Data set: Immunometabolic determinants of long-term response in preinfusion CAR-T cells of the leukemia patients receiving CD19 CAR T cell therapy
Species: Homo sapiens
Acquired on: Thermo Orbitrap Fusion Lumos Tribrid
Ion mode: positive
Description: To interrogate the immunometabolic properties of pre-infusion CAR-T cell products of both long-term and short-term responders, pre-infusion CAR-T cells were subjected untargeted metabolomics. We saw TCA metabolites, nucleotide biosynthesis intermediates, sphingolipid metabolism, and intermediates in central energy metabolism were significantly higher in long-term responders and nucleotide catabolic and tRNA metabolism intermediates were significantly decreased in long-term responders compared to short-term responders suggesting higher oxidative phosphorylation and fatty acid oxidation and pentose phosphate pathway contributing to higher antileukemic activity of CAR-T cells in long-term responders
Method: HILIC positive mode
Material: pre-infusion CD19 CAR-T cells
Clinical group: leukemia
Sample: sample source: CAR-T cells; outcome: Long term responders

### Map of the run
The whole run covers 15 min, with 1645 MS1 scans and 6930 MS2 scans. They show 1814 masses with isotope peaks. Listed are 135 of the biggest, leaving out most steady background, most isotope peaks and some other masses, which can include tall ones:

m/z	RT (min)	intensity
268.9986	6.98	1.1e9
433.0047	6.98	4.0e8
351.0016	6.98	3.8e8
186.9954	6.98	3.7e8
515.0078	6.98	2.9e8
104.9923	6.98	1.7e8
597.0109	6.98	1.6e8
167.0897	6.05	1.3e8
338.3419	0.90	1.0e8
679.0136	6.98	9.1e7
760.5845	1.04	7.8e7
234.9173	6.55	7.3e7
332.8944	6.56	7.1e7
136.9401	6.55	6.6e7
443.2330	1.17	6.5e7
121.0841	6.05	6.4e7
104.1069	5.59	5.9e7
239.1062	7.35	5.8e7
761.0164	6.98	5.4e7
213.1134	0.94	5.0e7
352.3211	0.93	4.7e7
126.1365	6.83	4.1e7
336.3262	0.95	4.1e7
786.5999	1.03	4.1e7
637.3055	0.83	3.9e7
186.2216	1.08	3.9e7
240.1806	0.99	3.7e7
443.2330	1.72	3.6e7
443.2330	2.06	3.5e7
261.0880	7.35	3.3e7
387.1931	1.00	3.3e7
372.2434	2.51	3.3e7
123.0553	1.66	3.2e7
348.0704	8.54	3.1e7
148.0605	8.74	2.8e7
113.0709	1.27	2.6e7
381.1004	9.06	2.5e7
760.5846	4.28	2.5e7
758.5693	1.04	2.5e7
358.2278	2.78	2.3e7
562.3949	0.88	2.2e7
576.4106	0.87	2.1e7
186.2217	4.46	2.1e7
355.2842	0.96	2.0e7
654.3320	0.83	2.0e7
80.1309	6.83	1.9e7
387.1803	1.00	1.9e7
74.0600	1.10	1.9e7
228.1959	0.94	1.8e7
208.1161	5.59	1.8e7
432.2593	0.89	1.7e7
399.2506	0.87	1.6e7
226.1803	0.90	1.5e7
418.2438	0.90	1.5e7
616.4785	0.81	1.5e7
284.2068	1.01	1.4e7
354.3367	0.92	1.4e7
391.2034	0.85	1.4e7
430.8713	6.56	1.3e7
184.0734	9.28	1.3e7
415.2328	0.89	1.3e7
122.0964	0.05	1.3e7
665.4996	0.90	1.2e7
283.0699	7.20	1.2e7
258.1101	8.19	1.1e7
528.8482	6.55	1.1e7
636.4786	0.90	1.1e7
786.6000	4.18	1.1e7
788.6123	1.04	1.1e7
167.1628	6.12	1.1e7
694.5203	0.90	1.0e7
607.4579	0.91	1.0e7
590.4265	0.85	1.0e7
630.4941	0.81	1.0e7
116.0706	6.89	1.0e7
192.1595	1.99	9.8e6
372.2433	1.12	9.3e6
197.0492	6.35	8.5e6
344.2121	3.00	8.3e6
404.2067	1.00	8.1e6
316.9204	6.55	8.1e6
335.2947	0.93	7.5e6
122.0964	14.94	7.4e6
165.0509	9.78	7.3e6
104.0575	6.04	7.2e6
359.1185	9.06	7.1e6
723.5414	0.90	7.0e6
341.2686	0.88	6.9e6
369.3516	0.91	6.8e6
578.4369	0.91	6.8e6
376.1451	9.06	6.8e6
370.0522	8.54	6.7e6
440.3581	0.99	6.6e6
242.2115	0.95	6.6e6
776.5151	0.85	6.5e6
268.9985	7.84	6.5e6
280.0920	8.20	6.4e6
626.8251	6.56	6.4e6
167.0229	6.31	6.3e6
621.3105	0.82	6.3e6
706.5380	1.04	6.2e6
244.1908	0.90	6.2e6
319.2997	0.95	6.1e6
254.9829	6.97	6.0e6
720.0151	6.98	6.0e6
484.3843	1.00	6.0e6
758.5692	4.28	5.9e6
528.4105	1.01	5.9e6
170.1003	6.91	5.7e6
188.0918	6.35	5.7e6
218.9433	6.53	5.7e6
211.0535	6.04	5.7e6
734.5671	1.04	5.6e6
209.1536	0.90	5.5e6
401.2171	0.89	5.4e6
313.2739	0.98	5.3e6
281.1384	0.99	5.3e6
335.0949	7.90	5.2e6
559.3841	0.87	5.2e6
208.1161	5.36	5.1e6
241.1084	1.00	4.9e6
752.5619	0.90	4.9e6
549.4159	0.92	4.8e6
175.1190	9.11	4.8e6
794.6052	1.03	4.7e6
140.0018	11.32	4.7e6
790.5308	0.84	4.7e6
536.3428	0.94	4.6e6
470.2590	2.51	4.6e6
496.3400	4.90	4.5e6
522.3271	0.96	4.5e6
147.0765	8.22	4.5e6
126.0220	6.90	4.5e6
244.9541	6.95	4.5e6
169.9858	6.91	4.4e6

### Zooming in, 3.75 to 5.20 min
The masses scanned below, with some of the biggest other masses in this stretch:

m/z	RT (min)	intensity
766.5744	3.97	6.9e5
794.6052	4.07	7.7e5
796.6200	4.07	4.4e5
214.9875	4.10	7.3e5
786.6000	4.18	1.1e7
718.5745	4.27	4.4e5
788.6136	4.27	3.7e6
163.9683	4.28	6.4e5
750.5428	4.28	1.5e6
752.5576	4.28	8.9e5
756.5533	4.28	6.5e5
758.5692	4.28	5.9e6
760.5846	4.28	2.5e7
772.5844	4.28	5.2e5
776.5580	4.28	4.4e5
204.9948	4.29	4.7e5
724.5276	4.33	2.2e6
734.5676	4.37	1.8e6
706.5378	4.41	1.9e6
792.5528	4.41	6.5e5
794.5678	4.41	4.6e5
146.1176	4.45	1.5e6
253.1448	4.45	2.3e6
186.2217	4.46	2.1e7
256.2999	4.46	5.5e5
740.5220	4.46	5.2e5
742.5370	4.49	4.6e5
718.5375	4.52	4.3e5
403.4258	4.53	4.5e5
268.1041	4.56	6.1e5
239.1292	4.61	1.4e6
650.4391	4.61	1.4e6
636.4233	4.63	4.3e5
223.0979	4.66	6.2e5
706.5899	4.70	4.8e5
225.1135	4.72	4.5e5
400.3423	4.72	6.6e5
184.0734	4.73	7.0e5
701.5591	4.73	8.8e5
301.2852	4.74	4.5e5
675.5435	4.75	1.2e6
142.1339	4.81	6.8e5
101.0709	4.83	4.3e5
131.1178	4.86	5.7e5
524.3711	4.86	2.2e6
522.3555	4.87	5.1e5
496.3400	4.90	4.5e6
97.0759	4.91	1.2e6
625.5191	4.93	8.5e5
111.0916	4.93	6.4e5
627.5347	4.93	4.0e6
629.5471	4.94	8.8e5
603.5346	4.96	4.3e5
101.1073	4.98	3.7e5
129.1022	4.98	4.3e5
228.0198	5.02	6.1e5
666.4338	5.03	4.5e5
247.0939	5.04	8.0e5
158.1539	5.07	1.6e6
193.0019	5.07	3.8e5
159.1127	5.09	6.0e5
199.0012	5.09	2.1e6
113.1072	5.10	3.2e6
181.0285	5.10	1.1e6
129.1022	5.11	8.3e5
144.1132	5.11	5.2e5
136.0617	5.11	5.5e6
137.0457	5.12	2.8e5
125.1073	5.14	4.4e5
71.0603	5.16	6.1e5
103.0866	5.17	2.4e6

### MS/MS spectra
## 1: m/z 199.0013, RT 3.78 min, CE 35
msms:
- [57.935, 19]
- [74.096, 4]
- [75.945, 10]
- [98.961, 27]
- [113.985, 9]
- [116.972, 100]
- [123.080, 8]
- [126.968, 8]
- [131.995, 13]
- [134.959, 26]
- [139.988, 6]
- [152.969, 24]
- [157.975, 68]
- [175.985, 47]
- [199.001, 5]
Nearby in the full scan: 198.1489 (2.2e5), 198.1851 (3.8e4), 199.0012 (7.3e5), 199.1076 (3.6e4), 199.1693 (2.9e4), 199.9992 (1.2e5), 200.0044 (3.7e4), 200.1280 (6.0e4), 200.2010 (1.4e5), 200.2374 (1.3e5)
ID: Reads as inorganic or metal-containing ion. Confidence 0.80.

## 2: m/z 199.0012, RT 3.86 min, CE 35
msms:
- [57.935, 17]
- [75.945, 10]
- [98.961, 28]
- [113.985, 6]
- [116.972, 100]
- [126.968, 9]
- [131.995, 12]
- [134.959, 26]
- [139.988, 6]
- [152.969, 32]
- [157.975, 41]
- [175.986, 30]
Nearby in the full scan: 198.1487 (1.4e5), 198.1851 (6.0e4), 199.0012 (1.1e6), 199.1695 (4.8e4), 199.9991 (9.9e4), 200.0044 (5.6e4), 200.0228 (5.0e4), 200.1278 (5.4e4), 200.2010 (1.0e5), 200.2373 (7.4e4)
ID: Reads as inorganic or metal-containing ion. Confidence 0.80.

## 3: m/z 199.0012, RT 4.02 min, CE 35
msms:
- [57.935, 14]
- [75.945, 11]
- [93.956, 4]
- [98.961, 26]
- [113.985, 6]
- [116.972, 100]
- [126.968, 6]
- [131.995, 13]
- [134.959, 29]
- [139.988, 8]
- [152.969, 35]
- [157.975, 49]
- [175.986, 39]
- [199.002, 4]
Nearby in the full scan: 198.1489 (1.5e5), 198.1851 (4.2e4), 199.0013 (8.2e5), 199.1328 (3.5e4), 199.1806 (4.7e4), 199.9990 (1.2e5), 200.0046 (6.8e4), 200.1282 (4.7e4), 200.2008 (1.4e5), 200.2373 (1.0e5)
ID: Reads as inorganic or metal-containing ion. Confidence 0.80.

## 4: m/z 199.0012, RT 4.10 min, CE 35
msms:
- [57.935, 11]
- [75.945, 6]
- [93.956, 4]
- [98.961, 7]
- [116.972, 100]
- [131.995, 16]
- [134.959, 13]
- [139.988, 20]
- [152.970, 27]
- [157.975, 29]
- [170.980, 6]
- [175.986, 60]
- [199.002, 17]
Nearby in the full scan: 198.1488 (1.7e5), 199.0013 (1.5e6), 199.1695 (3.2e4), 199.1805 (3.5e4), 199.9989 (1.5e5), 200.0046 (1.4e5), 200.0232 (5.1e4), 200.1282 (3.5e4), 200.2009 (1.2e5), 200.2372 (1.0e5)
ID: Reads as inorganic or metal-containing ion. Confidence 0.80.

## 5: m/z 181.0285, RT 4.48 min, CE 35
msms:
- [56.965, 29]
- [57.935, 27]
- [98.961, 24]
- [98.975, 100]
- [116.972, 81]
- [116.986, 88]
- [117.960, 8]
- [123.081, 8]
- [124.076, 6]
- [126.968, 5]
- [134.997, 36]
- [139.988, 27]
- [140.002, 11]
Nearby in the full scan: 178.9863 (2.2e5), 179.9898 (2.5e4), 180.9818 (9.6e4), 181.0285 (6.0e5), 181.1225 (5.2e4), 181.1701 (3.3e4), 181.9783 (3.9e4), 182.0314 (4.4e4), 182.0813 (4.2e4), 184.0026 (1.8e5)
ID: Reads as inorganic or metal-containing ion. Confidence 0.80.

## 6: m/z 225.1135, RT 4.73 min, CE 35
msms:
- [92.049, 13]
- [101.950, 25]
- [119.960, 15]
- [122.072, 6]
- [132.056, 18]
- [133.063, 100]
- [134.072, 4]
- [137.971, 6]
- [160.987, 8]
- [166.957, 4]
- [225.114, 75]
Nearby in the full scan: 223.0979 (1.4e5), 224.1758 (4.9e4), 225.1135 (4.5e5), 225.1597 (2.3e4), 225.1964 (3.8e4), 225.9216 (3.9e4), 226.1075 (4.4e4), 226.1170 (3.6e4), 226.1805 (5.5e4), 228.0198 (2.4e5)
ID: Tentative formulas, best first: C13H13N4+, score 0.83. Top candidate: [M+H]+ of C13H12N4. Assuming C13H13N4+: peaks explained: 134.072 C7H8N3+, 132.056 C7H6N3+, 122.072 C6H8N3+, 92.049 C6H6N+. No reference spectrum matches.

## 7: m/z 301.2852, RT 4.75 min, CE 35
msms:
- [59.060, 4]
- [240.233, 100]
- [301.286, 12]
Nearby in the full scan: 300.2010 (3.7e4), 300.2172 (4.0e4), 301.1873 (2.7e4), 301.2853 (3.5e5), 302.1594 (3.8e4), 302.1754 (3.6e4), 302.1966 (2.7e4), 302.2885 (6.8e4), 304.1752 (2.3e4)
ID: [M+H]+ of C17H36N2O2; a weak lead is lauramidopropyl dimethylamine oxide, CCCCCCCCCCCC(=O)NCCC[N+](C)(C)[O-] or something close to it. Confidence 0.52. Class: Fatty Acyls.
Peak assignments:
  m/z 301.286 C17H37N2O2+ (precursor)
  m/z 240.233 C15H30NO+ (C2H7NO lost)
  m/z 59.060 C2H7N2+
Candidates for C17H36N2O2 [M+H]+, with the chance of each:
  lauramidopropyl dimethylamine oxide, CCCCCCCCCCCC(=O)NCCC[N+](C)(C)[O-]: 0.45
  not listed: 0.55

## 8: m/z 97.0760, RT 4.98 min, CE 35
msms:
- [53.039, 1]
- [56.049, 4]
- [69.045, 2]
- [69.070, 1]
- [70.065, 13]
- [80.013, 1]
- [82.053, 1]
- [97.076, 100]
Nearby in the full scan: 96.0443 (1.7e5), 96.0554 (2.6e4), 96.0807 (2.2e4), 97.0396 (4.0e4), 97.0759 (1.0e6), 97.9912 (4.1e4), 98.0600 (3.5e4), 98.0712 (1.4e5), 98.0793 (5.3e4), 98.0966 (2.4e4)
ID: The ion is C5H9N2+. Confidence 1.00.
Peak assignments:
  m/z 97.076 C5H9N2+ (precursor)
  m/z 70.065 C4H8N+ (HCN lost)
  m/z 69.045 C3H5N2+ (C2H4 lost)
  m/z 56.049 C3H6N+ (C2H3N lost)
  m/z 53.039 C4H5+ (CH4N2 lost)

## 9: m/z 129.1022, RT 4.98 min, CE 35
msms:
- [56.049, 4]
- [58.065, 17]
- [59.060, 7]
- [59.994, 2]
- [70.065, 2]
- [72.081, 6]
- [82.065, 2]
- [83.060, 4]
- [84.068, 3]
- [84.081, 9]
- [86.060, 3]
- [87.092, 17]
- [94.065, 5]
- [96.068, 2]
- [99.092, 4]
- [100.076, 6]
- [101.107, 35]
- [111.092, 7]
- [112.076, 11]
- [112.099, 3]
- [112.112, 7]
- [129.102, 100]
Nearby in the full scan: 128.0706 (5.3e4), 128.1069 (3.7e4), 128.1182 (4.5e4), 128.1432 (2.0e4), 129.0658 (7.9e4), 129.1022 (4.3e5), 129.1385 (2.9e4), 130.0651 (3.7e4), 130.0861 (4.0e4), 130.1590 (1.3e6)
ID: Ion C6H13N2O+, likely [M+H]+ of C6H12N2O; structure open. Confidence 0.94.
Peak assignments:
  m/z 129.102 C6H13N2O+ (precursor)
  m/z 112.076 C6H10NO+ (NH3 lost)
  m/z 111.092 C6H11N2+ (H2O lost)
  m/z 101.107 C5H13N2+ (CO lost)
  m/z 100.076 C5H10NO+ (CH3N lost)
  m/z 99.092 C5H11N2+ (CH2O lost)
  m/z 94.065 C6H8N+ (H2O + NH3 lost)
  m/z 87.092 C4H11N2+ (C2H2O lost)
  m/z 86.060 C4H8NO+ (C2H5N lost)
  m/z 84.081 C5H10N+ (CH3NO lost)
  m/z 83.060 C4H7N2+ (C2H6O lost)
  m/z 82.065 C5H8N+ (CH5NO lost)
  m/z 72.081 C4H10N+ (C2H3NO lost)
  m/z 70.065 C4H8N+ (C2H5NO lost)
  m/z 59.060 C2H7N2+ (C4H6O lost)
  m/z 58.065 C3H8N+ (C3H5NO lost)
  m/z 56.049 C3H6N+ (C3H7NO lost)
Candidates for C6H12N2O [M+H]+, with the chance of each:
  4-methylpiperazine-1-carbaldehyde, CN1CCN(C=O)CC1: 0.35
  1-Acetylpiperazine, CC(=O)N1CCNCC1: 0.04
  not listed: 0.61

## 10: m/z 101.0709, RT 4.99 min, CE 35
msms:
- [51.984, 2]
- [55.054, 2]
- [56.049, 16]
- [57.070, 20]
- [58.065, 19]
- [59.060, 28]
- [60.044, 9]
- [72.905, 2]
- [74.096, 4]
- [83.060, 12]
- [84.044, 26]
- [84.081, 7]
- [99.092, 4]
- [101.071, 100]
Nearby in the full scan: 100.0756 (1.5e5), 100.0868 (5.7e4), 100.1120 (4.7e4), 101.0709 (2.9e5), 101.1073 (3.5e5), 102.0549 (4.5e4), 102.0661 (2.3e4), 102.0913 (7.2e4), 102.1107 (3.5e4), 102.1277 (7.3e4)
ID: The ion is C4H9N2O+. Confidence 1.00.
Peak assignments:
  m/z 101.071 C4H9N2O+ (precursor)
  m/z 84.044 C4H6NO+ (NH3 lost)
  m/z 83.060 C4H7N2+ (H2O lost)
  m/z 60.044 C2H6NO+ (C2H3N lost)
  m/z 59.060 C2H7N2+ (C2H2O lost)
  m/z 58.065 C3H8N+ (HNCO lost)
  m/z 56.049 C3H6N+ (CH3NO lost)

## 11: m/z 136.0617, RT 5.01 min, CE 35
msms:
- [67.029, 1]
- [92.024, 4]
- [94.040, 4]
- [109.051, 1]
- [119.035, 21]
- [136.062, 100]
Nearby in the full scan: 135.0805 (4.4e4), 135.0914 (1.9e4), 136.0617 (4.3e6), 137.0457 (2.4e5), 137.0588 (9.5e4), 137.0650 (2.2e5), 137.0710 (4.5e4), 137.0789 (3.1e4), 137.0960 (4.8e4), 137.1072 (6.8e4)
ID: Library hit: Adenine; C5H5N5; [M+H]+; Nc1ncnc2[nH]cnc12. Belongs to Organoheterocyclic compounds > Imidazopyrimidines.
Peak assignments:
  m/z 136.062 C5H6N5+ (precursor)
  m/z 119.035 C5H3N4+ (NH3 lost)
  m/z 109.051 C4H5N4+ (HCN lost)
  m/z 94.040 C4H4N3+ (CH2N2 lost)
  m/z 92.024 C4H2N3+ (CH4N2 lost)
  m/z 67.029 C3H3N2+ (C2H3N3 lost)

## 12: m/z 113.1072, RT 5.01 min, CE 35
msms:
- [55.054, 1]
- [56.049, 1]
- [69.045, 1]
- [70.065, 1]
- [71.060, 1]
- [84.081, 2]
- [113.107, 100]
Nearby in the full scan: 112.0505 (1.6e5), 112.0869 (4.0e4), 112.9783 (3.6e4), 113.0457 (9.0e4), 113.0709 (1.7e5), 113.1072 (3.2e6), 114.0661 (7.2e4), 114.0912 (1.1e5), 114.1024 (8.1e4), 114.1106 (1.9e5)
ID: The ion is C6H13N2+. Confidence 1.00.
Peak assignments:
  m/z 113.107 C6H13N2+ (precursor)
  m/z 84.081 C5H10N+ (CH3N lost)
  m/z 71.060 C3H7N2+ (C3H6 lost)
  m/z 70.065 C4H8N+ (C2H5N lost)
  m/z 69.045 C3H5N2+ (C3H8 lost)
  m/z 56.049 C3H6N+ (C3H7N lost)
  m/z 55.054 C4H7+ (C2H6N2 lost)

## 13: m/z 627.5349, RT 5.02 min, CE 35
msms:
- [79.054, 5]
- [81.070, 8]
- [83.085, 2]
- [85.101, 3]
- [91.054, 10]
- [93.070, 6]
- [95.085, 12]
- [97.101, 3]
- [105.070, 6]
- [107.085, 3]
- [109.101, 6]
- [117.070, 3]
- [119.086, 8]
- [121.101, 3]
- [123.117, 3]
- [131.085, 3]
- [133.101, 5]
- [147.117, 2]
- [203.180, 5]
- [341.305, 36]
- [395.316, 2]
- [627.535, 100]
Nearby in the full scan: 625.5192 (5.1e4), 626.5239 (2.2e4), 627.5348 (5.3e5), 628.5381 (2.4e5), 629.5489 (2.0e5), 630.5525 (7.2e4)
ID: The ion is C41H71O4+. Confidence 0.96. Class: Glycerolipids.
Peak assignments:
  m/z 627.535 C41H71O4+ (precursor)
  m/z 395.316 C24H43O4+
  m/z 341.305 C21H41O3+
  m/z 203.180 C15H23+
  m/z 147.117 C11H15+
  m/z 133.101 C10H13+
  m/z 131.085 C10H11+
  m/z 123.117 C9H15+
  m/z 121.101 C9H13+
  m/z 119.086 C9H11+
  m/z 117.070 C9H9+
  m/z 109.101 C8H13+
  m/z 107.085 C8H11+
  m/z 105.070 C8H9+
  m/z 97.101 C7H13+
  m/z 95.085 C7H11+
  m/z 93.070 C7H9+
  m/z 91.054 C7H7+
  m/z 85.101 C6H13+
  m/z 83.085 C6H11+
  m/z 81.070 C6H9+
  m/z 79.054 C6H7+

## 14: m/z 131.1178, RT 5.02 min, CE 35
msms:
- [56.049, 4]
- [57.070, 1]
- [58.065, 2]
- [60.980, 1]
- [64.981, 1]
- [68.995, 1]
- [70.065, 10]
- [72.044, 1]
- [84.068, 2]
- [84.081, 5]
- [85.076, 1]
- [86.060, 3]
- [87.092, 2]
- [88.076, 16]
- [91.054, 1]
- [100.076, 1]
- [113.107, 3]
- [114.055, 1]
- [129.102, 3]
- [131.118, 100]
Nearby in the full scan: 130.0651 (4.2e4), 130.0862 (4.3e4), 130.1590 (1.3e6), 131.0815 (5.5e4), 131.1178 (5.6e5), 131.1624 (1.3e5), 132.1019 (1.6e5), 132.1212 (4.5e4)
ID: Tentative: 1-Piperazineethanol (C6H14N2O, [M+H]+), C(O)CN1CCNCC1, or a close isomer.
Peak assignments:
  m/z 131.118 C6H15N2O+ (precursor)
  m/z 113.107 C6H13N2+ (H2O lost)
  m/z 88.076 C4H10NO+ (C2H5N lost)
  m/z 84.081 C5H10N+ (CH5NO lost)
  m/z 70.065 C4H8N+ (C2H7NO lost)
  m/z 58.065 C3H8N+ (C3H7NO lost)
  m/z 56.049 C3H6N+ (C3H9NO lost)

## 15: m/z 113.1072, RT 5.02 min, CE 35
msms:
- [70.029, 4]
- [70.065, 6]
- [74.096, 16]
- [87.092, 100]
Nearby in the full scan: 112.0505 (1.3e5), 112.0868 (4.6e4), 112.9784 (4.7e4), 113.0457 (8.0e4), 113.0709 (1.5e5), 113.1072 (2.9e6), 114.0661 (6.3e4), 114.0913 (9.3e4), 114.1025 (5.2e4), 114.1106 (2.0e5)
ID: The ion is C6H13N2+. Confidence 1.00.
Peak assignments:
  m/z 87.092 C4H11N2+ (C2H2 lost)
  m/z 74.096 C4H12N+ (C2HN lost)
  m/z 70.065 C4H8N+ (C2H5N lost)

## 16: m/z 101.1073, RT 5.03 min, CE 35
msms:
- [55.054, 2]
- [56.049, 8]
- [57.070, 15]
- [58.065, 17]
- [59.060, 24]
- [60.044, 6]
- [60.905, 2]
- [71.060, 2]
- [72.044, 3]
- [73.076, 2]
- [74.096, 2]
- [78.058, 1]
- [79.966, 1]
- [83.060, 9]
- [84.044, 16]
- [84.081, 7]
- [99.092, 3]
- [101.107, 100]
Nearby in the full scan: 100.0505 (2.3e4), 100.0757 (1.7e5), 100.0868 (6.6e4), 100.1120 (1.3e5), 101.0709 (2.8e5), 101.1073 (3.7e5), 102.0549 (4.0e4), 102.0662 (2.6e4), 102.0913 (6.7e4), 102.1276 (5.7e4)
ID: Ion C5H13N2+, likely [M+H]+ of C5H12N2; structure open. Confidence 0.99.
Peak assignments:
  m/z 101.107 C5H13N2+ (precursor)
  m/z 84.081 C5H10N+ (NH3 lost)
  m/z 74.096 C4H12N+ (HCN lost)
  m/z 73.076 C3H9N2+ (C2H4 lost)
  m/z 71.060 C3H7N2+ (C2H6 lost)
  m/z 59.060 C2H7N2+ (C3H6 lost)
  m/z 58.065 C3H8N+ (C2H5N lost)
  m/z 57.070 C4H9+ (CH4N2 lost)
  m/z 56.049 C3H6N+ (C2H7N lost)
  m/z 55.054 C4H7+ (CH6N2 lost)
Candidates for C5H12N2 [M+H]+, with the chance of each:
  N-Methylpiperazine, CN1CCNCC1: 0.11
  1,4-Diazacycloheptane, C1CNCCNC1: 0.08
  2-methylpiperazine, CC1CNCCN1: 0.04
  not listed: 0.77

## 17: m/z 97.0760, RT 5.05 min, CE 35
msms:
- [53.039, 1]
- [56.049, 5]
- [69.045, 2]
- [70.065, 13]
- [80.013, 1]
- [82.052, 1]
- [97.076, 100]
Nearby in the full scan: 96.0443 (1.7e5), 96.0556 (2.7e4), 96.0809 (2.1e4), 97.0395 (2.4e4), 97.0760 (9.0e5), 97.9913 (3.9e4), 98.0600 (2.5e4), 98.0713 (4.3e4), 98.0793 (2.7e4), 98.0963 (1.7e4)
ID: The ion is C5H9N2+. Confidence 1.00.
Peak assignments:
  m/z 97.076 C5H9N2+ (precursor)
  m/z 70.065 C4H8N+ (HCN lost)
  m/z 69.045 C3H5N2+ (C2H4 lost)
  m/z 56.049 C3H6N+ (C2H3N lost)
  m/z 53.039 C4H5+ (CH4N2 lost)

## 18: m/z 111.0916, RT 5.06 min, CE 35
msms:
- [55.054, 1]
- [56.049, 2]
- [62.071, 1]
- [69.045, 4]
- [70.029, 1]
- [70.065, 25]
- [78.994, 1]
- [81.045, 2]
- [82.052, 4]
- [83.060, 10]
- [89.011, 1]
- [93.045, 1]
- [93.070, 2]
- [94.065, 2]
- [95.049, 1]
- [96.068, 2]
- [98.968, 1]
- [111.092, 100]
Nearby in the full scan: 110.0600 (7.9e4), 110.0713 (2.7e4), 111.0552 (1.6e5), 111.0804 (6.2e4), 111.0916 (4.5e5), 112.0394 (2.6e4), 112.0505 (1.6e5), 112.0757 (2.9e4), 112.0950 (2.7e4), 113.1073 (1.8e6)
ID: The ion is C6H11N2+. Confidence 1.00.
Peak assignments:
  m/z 111.092 C6H11N2+ (precursor)
  m/z 94.065 C6H8N+ (NH3 lost)
  m/z 83.060 C4H7N2+ (C2H4 lost)
  m/z 81.045 C4H5N2+ (C2H6 lost)
  m/z 70.065 C4H8N+ (C2H3N lost)
  m/z 69.045 C3H5N2+ (C3H6 lost)
  m/z 56.049 C3H6N+ (C3H5N lost)
  m/z 55.054 C4H7+ (C2H4N2 lost)

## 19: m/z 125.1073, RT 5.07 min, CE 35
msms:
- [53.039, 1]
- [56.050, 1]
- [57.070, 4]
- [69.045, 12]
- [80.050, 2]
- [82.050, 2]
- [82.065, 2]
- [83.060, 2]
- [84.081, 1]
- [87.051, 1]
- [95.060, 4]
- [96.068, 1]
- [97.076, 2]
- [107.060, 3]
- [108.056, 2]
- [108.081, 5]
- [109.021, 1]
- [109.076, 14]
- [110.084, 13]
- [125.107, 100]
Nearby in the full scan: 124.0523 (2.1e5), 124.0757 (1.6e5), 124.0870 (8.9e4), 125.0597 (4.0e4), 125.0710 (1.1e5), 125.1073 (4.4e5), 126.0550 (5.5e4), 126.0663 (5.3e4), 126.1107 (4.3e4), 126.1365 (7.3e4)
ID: The ion is C7H13N2+. Confidence 1.00.
Peak assignments:
  m/z 125.107 C7H13N2+ (precursor)
  m/z 109.076 C6H9N2+ (CH4 lost)
  m/z 108.081 C7H10N+ (NH3 lost)
  m/z 97.076 C5H9N2+ (C2H4 lost)
  m/z 95.060 C5H7N2+ (C2H6 lost)
  m/z 84.081 C5H10N+ (C2H3N lost)
  m/z 83.060 C4H7N2+ (C3H6 lost)
  m/z 82.065 C5H8N+ (C2H5N lost)
  m/z 80.050 C5H6N+ (C2H7N lost)
  m/z 69.045 C3H5N2+ (C4H8 lost)
  m/z 57.070 C4H9+ (C3H4N2 lost)
  m/z 56.050 C3H6N+ (C4H7N lost)
  m/z 53.039 C4H5+ (C3H8N2 lost)

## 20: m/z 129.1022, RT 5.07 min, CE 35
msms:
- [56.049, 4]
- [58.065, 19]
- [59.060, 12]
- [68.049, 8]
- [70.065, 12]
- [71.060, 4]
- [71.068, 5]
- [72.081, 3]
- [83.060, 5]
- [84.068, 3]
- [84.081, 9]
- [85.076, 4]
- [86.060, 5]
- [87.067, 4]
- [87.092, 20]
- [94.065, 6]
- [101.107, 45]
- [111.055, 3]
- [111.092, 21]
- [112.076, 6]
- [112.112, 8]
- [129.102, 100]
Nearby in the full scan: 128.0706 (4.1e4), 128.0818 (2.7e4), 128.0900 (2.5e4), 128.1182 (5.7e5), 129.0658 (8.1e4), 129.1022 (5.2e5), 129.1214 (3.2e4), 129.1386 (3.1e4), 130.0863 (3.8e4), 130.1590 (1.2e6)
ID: Ion C6H13N2O+, likely [M+H]+ of C6H12N2O; structure open. Confidence 0.94.
Peak assignments:
  m/z 129.102 C6H13N2O+ (precursor)
  m/z 112.076 C6H10NO+ (NH3 lost)
  m/z 111.092 C6H11N2+ (H2O lost)
  m/z 101.107 C5H13N2+ (CO lost)
  m/z 94.065 C6H8N+ (H2O + NH3 lost)
  m/z 87.092 C4H11N2+ (C2H2O lost)
  m/z 86.060 C4H8NO+ (C2H5N lost)
  m/z 85.076 C4H9N2+ (C2H4O lost)
  m/z 84.081 C5H10N+ (CH3NO lost)
  m/z 83.060 C4H7N2+ (C2H6O lost)
  m/z 72.081 C4H10N+ (C2H3NO lost)
  m/z 71.060 C3H7N2+ (C3H6O lost)
  m/z 70.065 C4H8N+ (C2H5NO lost)
  m/z 68.049 C4H6N+ (C2H7NO lost)
  m/z 59.060 C2H7N2+ (C4H6O lost)
  m/z 58.065 C3H8N+ (C3H5NO lost)
  m/z 56.049 C3H6N+ (C3H7NO lost)
Candidates for C6H12N2O [M+H]+, with the chance of each:
  4-methylpiperazine-1-carbaldehyde, CN1CCN(C=O)CC1: 0.35
  1-Acetylpiperazine, CC(=O)N1CCNCC1: 0.04
  not listed: 0.61

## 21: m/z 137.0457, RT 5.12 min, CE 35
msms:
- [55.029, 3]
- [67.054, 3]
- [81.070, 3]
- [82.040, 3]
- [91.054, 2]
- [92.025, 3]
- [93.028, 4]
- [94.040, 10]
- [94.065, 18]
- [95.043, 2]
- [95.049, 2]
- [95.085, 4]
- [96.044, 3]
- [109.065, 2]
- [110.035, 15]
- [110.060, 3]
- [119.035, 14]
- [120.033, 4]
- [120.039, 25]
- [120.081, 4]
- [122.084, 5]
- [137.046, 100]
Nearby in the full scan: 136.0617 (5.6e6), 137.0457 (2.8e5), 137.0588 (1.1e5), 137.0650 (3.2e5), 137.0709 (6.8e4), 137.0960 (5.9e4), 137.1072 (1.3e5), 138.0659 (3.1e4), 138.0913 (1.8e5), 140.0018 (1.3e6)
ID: Ion C5H5N4O+, likely [M+H]+ of C5H4N4O; structure open. The spectrum may be mixed.

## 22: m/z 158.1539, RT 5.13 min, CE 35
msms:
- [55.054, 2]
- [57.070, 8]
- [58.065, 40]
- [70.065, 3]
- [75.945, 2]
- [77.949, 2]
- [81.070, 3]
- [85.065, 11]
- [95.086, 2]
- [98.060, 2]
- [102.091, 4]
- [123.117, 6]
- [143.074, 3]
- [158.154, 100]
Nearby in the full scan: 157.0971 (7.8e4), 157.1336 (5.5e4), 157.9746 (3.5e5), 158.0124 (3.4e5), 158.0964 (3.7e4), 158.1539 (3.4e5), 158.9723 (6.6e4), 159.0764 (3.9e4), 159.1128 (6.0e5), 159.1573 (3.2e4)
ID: [M+H]+ of C9H19NO; a weak lead is 2,2,6,6-Tetramethyl-4-piperidinol, CC1(C)CC(O)CC(C)(C)N1 or something close to it. Confidence 0.52. The spectrum may be mixed.
Peak assignments:
  m/z 158.154 C9H20NO+ (precursor)
  m/z 123.117 C9H15+ (H2O + NH3 lost)
  m/z 102.091 C5H12NO+ (C4H8 lost)
  m/z 95.086 C7H11+
  m/z 85.065 C5H9O+ (C4H11N lost)
  m/z 81.070 C6H9+
  m/z 70.065 C4H8N+ (C5H12O lost)
  m/z 58.065 C3H8N+
  m/z 57.070 C4H9+
  m/z 55.054 C4H7+
Candidates for C9H19NO [M+H]+, with the chance of each:
  2,2,6,6-Tetramethyl-4-piperidinol, CC1(C)CC(O)CC(C)(C)N1: 0.44
  not listed: 0.56

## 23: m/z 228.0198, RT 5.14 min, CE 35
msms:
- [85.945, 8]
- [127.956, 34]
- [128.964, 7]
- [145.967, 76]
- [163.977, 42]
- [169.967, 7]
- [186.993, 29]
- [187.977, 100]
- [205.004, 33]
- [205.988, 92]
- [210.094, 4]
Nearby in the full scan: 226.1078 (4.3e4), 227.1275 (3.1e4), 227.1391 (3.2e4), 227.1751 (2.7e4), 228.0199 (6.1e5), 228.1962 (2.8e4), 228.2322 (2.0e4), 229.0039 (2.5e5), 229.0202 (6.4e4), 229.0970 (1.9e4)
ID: Reads as inorganic or metal-containing ion. Confidence 0.80.

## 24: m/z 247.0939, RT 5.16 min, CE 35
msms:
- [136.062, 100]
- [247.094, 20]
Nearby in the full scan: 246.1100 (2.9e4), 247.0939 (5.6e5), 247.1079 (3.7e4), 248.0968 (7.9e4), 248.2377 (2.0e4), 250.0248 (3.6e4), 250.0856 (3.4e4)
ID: The ion is C10H11N6O2+. This scan alone may not settle the call. Confidence 0.93.
Peak assignments:
  m/z 247.094 C10H11N6O2+ (precursor)
  m/z 136.062 C5H6N5+
Candidates for C10H10N6O2 [M+H]+, with the chance of each:
  Nc1ncnc2c1ncn2C1CCC(=O)NC1=O (in silico): 0.08
  O=C1CCC(C(=O)Nc2ncnc3nc[nH]c23)N1 (in silico): 0.04
  not listed: 0.88

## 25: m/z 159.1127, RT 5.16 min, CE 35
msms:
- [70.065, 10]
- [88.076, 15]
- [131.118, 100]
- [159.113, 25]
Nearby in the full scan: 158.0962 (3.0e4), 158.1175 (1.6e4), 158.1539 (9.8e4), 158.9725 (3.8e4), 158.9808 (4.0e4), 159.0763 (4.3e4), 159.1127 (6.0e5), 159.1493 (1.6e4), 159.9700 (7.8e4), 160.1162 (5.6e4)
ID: Likely 4-(2-hydroxyethyl)piperazine-1-carbaldehyde, O=CN1CCN(CCO)CC1 (C7H14N2O2, [M+H]+). Confidence 0.74. Class: Diazinanes.
Peak assignments:
  m/z 159.113 C7H15N2O2+ (precursor)
  m/z 131.118 C6H15N2O+ (CO lost)
  m/z 88.076 C4H10NO+ (C3H5NO lost)
  m/z 70.065 C4H8N+ (C3H7NO2 lost)
Candidates for C7H14N2O2 [M+H]+, with the chance of each:
  4-(2-hydroxyethyl)piperazine-1-carbaldehyde, O=CN1CCN(CCO)CC1: 0.74
  1-(2-hydroxyethyl)-3-methylpiperazin-2-one, CC1NCCN(CCO)C1=O: 0.03
  not listed: 0.23

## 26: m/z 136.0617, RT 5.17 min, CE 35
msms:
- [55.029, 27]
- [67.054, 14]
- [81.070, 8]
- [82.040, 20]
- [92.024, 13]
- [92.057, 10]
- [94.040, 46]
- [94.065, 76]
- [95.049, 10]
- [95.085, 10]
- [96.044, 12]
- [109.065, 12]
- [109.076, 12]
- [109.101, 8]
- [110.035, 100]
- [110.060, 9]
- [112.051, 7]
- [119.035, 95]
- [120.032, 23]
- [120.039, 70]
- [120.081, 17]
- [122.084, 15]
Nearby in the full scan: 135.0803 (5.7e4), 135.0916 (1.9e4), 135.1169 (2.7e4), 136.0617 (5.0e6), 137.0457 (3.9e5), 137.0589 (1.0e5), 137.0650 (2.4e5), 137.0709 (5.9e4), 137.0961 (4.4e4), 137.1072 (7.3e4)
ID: The ion is C5H6N5+. Much of the strong signal is not assigned to this ion.

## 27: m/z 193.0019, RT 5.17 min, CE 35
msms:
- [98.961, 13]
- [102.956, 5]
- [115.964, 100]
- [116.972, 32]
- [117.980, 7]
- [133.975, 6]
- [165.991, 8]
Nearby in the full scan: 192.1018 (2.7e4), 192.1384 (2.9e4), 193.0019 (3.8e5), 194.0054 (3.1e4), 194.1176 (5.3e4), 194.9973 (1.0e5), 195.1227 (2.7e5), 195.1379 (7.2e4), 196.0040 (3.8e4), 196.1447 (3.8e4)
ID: Reads as inorganic or metal-containing ion. Confidence 0.80.

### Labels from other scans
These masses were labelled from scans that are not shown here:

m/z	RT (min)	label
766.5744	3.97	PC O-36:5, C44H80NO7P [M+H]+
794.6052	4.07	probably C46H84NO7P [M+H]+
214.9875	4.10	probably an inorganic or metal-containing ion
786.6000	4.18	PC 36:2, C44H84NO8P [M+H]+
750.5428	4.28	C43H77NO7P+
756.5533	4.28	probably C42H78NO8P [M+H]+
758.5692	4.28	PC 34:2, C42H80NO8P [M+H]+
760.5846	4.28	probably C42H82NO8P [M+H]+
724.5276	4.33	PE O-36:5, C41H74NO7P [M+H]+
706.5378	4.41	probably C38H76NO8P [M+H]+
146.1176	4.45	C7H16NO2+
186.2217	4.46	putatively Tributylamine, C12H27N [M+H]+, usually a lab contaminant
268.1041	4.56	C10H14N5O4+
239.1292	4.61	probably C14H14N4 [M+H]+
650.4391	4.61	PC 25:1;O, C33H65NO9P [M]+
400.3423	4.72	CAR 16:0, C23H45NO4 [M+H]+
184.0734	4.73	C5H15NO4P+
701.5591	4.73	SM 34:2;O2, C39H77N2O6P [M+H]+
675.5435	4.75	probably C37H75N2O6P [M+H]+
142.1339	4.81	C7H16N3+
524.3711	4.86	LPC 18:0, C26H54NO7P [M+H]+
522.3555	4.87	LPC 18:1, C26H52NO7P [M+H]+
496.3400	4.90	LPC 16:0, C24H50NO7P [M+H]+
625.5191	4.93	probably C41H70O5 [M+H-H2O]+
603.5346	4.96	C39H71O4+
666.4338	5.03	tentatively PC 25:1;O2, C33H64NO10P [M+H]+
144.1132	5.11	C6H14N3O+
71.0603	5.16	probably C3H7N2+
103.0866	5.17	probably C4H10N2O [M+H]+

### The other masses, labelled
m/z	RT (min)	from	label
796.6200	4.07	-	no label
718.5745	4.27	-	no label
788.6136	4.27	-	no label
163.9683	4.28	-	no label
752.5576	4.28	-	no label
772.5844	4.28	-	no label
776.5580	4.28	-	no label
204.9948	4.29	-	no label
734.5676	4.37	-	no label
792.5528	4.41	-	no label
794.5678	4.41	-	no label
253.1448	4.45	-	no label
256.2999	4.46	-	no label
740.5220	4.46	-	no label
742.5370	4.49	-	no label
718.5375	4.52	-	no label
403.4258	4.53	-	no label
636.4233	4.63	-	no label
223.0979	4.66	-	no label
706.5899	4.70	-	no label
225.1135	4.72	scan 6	no label
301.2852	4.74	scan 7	tentatively lauramidopropyl dimethylamine oxide or an isomer, C17H36N2O2 [M+H]+, usually a lab contaminant
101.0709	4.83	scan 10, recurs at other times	C4H9N2O+ (perhaps background, or a peak's tail)
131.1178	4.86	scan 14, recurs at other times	tentatively 1-Piperazineethanol or an isomer, C6H14N2O [M+H]+, usually a lab contaminant (perhaps background, or a peak's tail)
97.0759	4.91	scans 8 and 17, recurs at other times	C5H9N2+ (perhaps background, or a peak's tail)
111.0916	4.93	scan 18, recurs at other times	C6H11N2+ (perhaps background, or a peak's tail)
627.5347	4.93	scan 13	C41H71O4+
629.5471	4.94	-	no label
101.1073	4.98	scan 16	probably C5H12N2 [M+H]+
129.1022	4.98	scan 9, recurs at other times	probably C6H12N2O [M+H]+ (perhaps background, or a peak's tail)
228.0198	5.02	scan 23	probably an inorganic or metal-containing ion
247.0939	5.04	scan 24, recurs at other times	probably C10H11N6O2+ (perhaps background, or a peak's tail)
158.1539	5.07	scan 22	tentatively 2,2,6,6-Tetramethyl-4-piperidinol or an isomer, C9H19NO [M+H]+ (the spectrum may be mixed), usually a lab contaminant
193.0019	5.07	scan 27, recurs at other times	probably an inorganic or metal-containing ion (perhaps background, or a peak's tail)
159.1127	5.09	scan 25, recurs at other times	likely 4-(2-hydroxyethyl)piperazine-1-carbaldehyde, C7H14N2O2 [M+H]+, usually a lab contaminant (perhaps background, or a peak's tail)
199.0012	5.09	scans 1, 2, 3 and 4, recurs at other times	probably an inorganic or metal-containing ion (perhaps background, or a peak's tail)
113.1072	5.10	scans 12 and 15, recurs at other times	C6H13N2+ (perhaps background, or a peak's tail)
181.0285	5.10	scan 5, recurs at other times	probably an inorganic or metal-containing ion (perhaps background, or a peak's tail)
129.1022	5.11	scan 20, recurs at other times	probably C6H12N2O [M+H]+ (perhaps background, or a peak's tail)
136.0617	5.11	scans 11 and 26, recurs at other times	putatively Adenine, C5H5N5 [M+H]+ (perhaps background, or a peak's tail)
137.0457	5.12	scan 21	probably C5H4N4O [M+H]+ (the spectrum may be mixed)
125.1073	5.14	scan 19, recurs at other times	C7H13N2+ (perhaps background, or a peak's tail)